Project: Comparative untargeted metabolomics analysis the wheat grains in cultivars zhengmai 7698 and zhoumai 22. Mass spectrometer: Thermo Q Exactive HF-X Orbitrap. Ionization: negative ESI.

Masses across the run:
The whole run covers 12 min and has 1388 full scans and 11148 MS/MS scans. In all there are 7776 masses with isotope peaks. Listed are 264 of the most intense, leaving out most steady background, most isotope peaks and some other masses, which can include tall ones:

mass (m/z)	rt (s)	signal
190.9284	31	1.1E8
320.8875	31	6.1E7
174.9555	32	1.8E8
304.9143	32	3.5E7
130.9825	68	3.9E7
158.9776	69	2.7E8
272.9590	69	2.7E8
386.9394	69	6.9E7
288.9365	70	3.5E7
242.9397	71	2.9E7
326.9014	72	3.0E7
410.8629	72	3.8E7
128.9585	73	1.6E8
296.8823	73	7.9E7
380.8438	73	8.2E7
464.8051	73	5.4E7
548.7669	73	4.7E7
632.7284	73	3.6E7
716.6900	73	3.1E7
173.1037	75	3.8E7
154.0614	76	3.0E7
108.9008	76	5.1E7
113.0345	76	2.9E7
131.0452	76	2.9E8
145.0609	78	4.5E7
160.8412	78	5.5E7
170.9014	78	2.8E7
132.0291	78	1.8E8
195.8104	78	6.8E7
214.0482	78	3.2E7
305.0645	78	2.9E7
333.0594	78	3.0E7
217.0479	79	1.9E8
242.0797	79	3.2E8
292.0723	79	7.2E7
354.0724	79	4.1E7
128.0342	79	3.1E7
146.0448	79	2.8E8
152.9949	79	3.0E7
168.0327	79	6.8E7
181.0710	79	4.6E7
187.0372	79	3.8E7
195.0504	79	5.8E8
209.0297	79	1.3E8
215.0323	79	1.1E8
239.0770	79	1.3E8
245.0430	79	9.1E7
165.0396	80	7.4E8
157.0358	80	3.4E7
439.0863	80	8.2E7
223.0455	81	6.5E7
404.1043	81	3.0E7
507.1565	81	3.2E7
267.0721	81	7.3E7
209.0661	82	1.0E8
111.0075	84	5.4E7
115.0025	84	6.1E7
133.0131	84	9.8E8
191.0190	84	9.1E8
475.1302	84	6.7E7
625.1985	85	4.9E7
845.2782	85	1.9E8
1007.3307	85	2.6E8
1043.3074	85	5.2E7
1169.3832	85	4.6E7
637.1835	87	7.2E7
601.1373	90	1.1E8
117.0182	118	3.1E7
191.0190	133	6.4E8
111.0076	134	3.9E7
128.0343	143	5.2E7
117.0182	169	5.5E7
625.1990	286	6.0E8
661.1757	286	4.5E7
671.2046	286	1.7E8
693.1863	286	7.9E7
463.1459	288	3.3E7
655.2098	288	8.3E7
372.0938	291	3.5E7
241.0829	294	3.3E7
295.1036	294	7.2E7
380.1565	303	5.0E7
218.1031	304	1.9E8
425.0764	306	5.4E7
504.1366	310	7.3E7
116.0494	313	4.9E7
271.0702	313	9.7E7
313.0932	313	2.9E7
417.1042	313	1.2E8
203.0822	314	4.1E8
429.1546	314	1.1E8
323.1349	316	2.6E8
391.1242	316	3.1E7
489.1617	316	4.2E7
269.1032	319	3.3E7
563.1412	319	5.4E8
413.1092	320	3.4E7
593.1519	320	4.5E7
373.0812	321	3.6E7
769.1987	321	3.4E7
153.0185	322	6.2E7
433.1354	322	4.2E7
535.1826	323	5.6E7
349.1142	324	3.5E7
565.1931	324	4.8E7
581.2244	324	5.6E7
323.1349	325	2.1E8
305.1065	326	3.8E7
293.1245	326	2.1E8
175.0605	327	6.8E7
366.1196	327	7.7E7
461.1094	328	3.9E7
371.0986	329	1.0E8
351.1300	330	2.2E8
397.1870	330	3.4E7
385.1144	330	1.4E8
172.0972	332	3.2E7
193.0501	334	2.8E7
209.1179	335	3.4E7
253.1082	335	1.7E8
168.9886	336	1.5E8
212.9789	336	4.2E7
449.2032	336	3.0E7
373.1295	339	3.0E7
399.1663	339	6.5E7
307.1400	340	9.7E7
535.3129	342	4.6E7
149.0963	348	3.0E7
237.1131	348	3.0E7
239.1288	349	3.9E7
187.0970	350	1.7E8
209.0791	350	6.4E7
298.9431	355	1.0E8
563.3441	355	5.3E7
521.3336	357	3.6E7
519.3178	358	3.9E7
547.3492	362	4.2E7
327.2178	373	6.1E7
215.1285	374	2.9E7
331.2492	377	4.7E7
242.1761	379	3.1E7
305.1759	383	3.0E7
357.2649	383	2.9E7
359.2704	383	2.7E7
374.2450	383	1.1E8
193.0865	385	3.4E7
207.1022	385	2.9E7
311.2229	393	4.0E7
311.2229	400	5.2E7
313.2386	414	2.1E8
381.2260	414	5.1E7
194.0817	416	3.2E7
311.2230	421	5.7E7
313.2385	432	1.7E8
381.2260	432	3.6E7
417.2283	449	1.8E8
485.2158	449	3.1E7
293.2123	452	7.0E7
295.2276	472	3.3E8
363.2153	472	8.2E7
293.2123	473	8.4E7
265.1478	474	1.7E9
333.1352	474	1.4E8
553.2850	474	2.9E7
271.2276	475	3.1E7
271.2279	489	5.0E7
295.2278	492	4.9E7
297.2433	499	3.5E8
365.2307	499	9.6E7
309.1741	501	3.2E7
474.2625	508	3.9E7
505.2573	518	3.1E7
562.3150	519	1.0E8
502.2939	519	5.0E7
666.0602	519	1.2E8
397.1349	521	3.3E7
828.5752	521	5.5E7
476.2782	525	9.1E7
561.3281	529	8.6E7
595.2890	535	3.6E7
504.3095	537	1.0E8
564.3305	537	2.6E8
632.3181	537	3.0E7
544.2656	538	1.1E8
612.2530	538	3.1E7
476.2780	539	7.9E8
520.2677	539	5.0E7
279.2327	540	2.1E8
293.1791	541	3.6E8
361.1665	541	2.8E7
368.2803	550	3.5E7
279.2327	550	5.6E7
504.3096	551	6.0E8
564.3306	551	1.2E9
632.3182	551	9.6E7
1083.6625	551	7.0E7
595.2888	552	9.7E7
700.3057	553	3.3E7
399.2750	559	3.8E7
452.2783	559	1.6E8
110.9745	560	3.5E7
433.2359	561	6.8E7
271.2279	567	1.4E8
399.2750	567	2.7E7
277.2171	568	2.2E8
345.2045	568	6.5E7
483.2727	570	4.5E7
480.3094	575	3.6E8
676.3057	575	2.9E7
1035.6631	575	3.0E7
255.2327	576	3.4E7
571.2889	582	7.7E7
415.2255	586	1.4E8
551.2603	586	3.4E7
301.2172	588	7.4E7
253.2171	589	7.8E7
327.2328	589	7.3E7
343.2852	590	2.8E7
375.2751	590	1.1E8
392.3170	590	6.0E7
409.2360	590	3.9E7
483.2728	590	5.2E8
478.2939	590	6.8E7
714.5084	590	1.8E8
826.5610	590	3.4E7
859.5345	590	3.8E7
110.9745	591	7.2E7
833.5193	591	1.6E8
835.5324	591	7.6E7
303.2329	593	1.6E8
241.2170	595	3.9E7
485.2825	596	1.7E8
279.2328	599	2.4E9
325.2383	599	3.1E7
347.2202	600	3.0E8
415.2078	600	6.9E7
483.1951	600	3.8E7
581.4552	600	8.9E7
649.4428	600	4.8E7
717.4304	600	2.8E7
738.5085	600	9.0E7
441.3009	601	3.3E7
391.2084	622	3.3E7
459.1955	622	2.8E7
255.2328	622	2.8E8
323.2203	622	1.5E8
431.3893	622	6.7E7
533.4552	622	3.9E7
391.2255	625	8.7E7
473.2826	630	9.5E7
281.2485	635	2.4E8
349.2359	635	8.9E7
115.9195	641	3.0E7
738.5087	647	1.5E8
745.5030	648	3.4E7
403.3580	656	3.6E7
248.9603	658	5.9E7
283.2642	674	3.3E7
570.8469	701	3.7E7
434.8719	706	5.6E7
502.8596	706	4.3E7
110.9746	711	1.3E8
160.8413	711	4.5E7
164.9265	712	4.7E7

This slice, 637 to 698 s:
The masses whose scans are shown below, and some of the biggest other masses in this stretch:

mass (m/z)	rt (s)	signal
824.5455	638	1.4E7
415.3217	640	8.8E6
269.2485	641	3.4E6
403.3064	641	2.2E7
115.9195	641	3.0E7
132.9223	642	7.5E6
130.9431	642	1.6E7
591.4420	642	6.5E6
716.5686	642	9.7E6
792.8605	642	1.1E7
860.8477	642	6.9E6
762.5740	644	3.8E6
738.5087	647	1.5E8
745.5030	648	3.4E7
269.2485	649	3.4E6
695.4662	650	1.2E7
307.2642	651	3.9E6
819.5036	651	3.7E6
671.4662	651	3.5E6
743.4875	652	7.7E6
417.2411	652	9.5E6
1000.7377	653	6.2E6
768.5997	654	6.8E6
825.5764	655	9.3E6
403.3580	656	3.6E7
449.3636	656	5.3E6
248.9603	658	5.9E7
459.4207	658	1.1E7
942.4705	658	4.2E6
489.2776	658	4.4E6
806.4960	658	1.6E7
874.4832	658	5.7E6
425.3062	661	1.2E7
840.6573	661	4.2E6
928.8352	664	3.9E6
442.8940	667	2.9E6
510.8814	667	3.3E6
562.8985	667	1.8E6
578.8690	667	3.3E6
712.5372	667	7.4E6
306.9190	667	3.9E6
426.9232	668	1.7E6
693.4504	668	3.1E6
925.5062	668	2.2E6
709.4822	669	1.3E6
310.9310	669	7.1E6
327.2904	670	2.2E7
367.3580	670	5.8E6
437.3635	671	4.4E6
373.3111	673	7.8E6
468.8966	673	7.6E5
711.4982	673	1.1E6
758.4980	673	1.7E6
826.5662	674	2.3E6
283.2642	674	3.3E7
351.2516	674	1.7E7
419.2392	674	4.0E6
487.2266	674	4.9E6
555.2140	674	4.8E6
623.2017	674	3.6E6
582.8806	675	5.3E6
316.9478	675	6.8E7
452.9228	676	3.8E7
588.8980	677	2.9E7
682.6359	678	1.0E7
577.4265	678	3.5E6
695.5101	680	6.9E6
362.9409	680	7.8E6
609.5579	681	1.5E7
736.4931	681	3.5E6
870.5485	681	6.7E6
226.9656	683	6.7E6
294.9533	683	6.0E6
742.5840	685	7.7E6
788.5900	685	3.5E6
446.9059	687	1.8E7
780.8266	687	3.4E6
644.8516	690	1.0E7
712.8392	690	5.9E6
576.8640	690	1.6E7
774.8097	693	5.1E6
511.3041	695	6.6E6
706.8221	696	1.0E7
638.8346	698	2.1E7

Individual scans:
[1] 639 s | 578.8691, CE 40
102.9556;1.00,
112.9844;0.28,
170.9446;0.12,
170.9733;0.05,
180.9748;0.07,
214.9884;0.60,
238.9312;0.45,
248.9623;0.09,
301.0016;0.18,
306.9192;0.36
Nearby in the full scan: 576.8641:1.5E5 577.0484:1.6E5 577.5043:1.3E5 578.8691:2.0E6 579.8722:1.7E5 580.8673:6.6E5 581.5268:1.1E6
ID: Likely inorganic or metal-containing ion. (p = 0.80)

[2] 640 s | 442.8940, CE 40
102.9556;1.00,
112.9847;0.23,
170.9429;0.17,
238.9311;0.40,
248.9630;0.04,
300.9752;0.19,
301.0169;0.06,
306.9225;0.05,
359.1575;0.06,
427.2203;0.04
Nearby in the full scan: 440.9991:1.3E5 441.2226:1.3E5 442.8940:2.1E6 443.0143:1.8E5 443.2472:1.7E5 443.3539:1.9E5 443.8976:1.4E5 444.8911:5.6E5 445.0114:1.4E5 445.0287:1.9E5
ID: Likely inorganic or metal-containing ion. (p = 0.80)

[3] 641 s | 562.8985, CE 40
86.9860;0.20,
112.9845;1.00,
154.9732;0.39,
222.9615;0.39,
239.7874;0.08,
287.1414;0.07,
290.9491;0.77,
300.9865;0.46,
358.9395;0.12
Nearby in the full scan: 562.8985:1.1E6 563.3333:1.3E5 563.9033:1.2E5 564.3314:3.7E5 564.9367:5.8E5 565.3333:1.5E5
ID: Likely inorganic or metal-containing ion. (p = 0.80)

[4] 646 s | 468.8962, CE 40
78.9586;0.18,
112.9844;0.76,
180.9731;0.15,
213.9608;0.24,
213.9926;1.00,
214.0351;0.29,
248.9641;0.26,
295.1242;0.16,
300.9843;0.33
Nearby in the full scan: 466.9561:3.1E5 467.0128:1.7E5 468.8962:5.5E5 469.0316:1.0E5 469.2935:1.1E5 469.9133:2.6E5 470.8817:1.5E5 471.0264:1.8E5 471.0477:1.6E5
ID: Likely inorganic or metal-containing ion. A better scan would help confirm this. (p = 0.78)

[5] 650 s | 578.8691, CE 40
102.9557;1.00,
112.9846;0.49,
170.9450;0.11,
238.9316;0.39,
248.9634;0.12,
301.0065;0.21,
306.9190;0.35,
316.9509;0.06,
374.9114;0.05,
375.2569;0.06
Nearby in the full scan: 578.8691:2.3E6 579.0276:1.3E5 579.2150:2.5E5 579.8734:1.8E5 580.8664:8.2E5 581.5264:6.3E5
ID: Likely inorganic or metal-containing ion. (p = 0.80)

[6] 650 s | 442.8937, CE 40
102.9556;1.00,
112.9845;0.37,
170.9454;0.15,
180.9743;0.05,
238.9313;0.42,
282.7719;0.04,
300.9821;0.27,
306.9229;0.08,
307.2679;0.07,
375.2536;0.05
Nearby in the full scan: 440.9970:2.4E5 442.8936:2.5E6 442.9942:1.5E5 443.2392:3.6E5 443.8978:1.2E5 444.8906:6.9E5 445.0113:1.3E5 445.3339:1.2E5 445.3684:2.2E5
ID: Likely inorganic or metal-containing ion. (p = 0.80)

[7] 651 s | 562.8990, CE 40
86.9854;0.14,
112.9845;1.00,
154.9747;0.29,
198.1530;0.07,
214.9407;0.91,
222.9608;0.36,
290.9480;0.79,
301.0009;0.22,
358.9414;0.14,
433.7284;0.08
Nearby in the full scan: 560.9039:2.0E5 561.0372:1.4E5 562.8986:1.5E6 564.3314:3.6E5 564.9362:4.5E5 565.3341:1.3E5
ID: Likely inorganic or metal-containing ion. (p = 0.80)

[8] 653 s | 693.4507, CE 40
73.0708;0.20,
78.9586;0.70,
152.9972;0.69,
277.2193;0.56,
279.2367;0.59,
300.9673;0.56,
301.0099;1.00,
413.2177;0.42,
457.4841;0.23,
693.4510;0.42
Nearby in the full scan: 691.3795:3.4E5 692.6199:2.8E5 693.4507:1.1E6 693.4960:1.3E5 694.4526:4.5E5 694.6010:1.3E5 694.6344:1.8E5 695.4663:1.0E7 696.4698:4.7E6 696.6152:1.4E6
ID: Likely formula C39H67O8P ([M-H]-, ion C39H66O8P-).

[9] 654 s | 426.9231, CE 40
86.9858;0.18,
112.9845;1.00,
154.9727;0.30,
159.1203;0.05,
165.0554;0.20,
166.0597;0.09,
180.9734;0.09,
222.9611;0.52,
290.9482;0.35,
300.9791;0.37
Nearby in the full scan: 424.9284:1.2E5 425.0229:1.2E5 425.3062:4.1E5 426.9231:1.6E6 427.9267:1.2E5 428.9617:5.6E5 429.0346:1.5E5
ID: Likely inorganic or metal-containing ion. (p = 0.80)

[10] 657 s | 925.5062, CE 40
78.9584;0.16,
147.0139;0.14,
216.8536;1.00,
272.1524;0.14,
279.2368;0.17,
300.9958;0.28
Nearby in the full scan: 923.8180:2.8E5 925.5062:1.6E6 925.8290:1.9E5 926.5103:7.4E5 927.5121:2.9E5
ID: Tentative composition C46H79NaO15P-. This ion alone may not settle the call. Much of the strong signal is not assigned to this ion.

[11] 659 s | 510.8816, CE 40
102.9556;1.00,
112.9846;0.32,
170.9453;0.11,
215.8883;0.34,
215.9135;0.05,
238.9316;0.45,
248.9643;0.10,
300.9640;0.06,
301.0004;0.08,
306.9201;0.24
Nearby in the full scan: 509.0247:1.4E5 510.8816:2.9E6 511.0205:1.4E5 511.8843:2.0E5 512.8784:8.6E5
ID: Likely inorganic or metal-containing ion. (p = 0.80)

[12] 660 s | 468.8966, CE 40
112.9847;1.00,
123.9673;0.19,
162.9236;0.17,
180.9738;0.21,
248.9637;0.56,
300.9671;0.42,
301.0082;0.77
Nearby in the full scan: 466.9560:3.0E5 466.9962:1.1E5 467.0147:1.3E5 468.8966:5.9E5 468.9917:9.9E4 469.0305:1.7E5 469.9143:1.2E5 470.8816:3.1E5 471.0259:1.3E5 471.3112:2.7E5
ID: Likely inorganic or metal-containing ion. (p = 0.80)

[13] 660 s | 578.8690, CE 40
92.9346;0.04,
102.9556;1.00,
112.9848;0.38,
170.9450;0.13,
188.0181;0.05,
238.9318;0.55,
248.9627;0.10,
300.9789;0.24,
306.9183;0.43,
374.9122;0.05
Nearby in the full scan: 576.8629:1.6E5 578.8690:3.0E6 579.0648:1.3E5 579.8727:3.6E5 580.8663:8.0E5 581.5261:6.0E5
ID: Likely inorganic or metal-containing ion. (p = 0.80)

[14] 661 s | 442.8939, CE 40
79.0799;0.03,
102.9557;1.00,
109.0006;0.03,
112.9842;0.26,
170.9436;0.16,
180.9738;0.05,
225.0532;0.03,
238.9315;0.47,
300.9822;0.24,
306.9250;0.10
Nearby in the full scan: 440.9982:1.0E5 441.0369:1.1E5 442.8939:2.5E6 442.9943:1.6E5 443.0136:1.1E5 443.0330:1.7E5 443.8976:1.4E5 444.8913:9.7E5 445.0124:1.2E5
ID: Likely inorganic or metal-containing ion. (p = 0.80)

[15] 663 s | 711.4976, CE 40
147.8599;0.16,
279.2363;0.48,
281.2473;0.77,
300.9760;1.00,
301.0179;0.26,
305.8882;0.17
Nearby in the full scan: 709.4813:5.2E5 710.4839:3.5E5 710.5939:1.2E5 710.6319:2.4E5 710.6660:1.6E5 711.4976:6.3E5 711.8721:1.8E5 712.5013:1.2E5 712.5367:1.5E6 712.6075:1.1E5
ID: Tentative composition C40H72O8P-. Much of the strong signal is not assigned to this ion.

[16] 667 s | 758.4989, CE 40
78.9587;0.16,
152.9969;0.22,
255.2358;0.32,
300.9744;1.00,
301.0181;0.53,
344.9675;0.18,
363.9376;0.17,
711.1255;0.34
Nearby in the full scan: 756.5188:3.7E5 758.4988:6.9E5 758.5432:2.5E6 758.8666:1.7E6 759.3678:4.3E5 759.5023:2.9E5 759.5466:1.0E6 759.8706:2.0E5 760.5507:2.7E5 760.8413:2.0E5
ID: Tentative composition C40H73NO10P-. The spectrum may be mixed.

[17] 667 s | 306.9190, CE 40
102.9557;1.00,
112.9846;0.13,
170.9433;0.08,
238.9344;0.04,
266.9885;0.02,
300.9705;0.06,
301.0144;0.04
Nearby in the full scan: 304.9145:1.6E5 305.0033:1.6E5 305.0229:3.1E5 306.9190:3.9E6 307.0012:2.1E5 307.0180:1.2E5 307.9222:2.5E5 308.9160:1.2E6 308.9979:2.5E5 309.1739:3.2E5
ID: Likely inorganic or metal-containing ion. (p = 0.80)

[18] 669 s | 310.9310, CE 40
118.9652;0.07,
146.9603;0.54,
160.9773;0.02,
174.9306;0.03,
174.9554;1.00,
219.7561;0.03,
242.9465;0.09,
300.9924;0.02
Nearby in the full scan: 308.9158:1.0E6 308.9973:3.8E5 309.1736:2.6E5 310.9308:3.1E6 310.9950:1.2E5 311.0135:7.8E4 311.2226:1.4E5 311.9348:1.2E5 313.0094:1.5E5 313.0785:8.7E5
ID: Likely inorganic or metal-containing ion. (p = 0.80)

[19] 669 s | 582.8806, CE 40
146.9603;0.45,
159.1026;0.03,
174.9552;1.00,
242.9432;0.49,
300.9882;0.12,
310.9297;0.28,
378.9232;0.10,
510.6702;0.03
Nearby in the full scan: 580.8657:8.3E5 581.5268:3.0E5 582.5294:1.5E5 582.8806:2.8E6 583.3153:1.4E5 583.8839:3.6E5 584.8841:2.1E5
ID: Likely inorganic or metal-containing ion. (p = 0.80)

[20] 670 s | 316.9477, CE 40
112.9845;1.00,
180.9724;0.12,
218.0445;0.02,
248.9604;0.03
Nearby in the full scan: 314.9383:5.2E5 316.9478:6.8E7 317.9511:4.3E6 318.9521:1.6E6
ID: Reads as salt cluster ion (C5HO6F6Na2-). (p = 0.95)

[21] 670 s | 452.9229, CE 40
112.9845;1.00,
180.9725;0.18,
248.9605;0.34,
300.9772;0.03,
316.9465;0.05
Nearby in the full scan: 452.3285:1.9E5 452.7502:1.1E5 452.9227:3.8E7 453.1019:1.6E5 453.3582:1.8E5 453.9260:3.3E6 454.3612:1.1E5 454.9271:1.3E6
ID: Likely inorganic or metal-containing ion. (p = 0.80)

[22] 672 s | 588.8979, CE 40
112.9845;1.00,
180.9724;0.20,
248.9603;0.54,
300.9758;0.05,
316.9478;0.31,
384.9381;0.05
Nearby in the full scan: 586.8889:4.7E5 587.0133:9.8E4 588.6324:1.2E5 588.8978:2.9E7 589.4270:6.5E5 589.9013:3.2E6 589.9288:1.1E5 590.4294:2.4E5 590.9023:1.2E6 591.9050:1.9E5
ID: Likely inorganic or metal-containing ion. (p = 0.80)

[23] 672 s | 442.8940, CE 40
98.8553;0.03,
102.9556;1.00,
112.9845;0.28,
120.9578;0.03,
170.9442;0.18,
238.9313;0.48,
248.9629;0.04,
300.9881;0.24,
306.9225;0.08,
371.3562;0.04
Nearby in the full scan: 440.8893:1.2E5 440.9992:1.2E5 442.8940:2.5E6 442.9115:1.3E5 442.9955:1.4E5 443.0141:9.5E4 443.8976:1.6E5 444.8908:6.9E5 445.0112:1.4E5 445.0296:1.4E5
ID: Likely inorganic or metal-containing ion. (p = 0.80)

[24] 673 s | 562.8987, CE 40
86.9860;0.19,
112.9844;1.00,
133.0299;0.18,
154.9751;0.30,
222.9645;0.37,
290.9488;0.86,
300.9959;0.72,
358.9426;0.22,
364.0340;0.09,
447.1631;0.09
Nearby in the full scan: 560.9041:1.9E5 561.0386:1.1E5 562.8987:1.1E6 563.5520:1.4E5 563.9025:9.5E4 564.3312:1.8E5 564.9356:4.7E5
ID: Likely inorganic or metal-containing ion. (p = 0.80)

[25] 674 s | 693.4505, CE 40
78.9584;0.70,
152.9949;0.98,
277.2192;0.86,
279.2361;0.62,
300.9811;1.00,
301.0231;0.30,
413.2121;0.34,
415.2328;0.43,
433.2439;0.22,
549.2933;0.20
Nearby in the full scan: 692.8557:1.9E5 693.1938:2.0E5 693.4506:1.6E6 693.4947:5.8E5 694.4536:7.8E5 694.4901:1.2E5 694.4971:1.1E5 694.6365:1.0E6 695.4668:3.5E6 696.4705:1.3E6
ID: Ion formula C39H66O8P-; adduct and structure open.

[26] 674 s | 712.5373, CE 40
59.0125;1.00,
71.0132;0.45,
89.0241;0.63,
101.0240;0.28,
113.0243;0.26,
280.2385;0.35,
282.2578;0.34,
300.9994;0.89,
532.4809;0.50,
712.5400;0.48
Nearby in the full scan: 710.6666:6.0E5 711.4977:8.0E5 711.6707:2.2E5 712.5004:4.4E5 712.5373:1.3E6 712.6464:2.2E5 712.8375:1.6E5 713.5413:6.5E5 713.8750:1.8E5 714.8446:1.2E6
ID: Likely formula C40H75NO9 ([M-H]-, ion C40H74NO9-). (p = 0.86). Likely class: Sphingolipids.
Peak formulas, by exact mass: 59.0125: C2H3O2- | 71.0132: C3H3O2- | 89.0241: C3H5O3- | 101.0240: C4H5O3- | 113.0243: C5H5O3- | 532.4809: C35H64O3-• | 712.5400: C40H74NO9- precursor

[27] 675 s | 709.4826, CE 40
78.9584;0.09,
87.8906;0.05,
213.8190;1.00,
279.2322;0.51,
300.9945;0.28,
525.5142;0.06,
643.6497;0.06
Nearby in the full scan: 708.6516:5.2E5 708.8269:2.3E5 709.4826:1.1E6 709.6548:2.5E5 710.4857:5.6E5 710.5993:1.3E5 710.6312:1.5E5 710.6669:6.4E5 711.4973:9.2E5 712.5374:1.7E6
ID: Tentative composition C40H70O8P-. Much of the strong signal is not assigned to this ion.

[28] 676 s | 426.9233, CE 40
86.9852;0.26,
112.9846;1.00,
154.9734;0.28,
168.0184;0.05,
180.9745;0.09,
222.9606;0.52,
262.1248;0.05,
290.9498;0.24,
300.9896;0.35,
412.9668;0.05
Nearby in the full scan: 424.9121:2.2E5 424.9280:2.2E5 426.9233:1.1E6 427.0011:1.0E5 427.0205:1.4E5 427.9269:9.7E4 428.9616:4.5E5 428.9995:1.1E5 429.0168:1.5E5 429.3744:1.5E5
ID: Likely inorganic or metal-containing ion. (p = 0.80)

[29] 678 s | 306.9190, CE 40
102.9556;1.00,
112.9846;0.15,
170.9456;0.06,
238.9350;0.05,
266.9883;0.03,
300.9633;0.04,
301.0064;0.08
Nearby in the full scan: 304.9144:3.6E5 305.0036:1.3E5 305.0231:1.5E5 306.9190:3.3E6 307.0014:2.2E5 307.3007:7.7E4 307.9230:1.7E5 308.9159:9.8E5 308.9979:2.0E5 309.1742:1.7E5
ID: Likely inorganic or metal-containing ion. (p = 0.80)

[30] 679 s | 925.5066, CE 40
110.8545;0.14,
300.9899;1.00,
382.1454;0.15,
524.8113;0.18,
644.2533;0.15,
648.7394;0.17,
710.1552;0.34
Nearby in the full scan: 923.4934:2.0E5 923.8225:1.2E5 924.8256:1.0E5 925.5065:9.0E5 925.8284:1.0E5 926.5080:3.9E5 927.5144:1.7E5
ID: Tentative composition C46H79NaO15P-. This ion alone may not settle the call.

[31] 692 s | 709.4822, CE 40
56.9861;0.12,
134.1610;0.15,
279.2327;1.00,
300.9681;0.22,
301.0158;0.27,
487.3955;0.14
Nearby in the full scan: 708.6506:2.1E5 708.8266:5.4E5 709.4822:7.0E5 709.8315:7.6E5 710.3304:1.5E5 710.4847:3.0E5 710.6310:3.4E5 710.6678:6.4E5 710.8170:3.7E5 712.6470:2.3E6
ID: Tentative composition C40H70O8P-. A better scan would help confirm this. The spectrum may be mixed.

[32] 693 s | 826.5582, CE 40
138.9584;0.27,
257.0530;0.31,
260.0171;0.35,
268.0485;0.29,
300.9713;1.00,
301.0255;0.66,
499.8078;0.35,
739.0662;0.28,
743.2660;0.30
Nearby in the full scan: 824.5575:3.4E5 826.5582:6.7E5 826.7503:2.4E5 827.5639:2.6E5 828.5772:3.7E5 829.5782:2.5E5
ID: Tentative composition C45H81NO10P-. A better scan would help confirm this. Much of the strong signal is not assigned to this ion.

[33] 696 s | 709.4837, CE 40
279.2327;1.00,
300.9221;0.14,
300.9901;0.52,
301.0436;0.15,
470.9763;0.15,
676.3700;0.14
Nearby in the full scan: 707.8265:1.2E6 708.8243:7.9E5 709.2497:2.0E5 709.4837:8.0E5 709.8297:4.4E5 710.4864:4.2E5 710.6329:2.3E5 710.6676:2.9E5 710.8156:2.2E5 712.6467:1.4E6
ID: Tentative composition C40H70O8P-. A better scan would help confirm this. The spectrum may be mixed.

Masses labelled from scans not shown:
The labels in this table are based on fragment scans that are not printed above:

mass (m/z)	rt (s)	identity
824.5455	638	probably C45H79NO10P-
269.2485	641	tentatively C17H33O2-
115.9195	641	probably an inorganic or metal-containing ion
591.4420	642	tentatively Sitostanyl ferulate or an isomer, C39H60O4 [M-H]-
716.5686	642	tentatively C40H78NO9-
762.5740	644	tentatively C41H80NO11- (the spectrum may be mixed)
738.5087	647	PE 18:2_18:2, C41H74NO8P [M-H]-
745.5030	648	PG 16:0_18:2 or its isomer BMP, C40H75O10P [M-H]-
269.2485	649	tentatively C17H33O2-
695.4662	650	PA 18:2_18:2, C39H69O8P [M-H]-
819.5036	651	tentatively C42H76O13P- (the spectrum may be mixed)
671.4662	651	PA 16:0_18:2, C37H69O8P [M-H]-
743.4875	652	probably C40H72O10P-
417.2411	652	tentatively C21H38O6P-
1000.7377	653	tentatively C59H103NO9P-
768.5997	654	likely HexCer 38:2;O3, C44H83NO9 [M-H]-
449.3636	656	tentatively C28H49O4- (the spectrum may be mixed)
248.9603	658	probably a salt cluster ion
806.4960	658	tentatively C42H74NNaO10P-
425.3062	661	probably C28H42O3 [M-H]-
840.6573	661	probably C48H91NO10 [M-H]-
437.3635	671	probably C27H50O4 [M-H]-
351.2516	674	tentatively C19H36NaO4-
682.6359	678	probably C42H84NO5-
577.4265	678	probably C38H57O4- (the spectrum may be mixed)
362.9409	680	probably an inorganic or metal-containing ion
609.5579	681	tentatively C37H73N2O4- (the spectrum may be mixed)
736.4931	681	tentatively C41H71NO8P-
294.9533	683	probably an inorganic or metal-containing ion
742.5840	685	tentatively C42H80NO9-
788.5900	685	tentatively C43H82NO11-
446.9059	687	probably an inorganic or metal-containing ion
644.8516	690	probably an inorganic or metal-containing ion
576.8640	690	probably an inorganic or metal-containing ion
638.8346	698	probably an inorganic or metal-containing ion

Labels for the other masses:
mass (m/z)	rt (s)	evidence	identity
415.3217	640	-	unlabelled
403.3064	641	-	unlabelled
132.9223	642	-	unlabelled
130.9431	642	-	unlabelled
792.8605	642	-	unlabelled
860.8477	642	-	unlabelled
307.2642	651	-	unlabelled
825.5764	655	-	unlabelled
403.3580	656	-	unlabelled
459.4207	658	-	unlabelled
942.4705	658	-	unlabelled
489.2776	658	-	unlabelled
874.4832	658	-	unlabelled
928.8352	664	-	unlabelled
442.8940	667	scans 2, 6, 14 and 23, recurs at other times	probably an inorganic or metal-containing ion (perhaps background, or a peak's tail)
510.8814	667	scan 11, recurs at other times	probably an inorganic or metal-containing ion (perhaps background, or a peak's tail)
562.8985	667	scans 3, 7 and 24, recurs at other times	probably an inorganic or metal-containing ion (perhaps background, or a peak's tail)
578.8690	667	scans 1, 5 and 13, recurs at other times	probably an inorganic or metal-containing ion (perhaps background, or a peak's tail)
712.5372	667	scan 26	probably C40H75NO9 [M-H]-
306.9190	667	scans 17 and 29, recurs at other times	probably an inorganic or metal-containing ion (perhaps background, or a peak's tail)
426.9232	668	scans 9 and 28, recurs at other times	probably an inorganic or metal-containing ion (perhaps background, or a peak's tail)
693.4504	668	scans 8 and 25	probably C39H67O8P [M-H]-
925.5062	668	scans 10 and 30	tentatively C46H79NaO15P- (the spectrum may be mixed)
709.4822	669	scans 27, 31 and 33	tentatively C40H70O8P- (the spectrum may be mixed)
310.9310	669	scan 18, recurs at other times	probably an inorganic or metal-containing ion (perhaps background, or a peak's tail)
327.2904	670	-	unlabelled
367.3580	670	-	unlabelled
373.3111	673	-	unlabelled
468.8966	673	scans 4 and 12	probably an inorganic or metal-containing ion
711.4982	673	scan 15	tentatively C40H72O8P- (the spectrum may be mixed)
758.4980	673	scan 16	tentatively C40H73NO10P- (the spectrum may be mixed)
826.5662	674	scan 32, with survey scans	probably an isotope peak of 823.5585, and not the ion that its scan alone suggests
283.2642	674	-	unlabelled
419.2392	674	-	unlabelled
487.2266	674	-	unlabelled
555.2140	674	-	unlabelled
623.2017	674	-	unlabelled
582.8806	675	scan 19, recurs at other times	probably an inorganic or metal-containing ion (perhaps background, or a peak's tail)
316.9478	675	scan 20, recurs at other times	probably a salt cluster ion (perhaps background, or a peak's tail)
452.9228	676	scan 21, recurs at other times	probably an inorganic or metal-containing ion (perhaps background, or a peak's tail)
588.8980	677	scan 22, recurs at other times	probably an inorganic or metal-containing ion (perhaps background, or a peak's tail)
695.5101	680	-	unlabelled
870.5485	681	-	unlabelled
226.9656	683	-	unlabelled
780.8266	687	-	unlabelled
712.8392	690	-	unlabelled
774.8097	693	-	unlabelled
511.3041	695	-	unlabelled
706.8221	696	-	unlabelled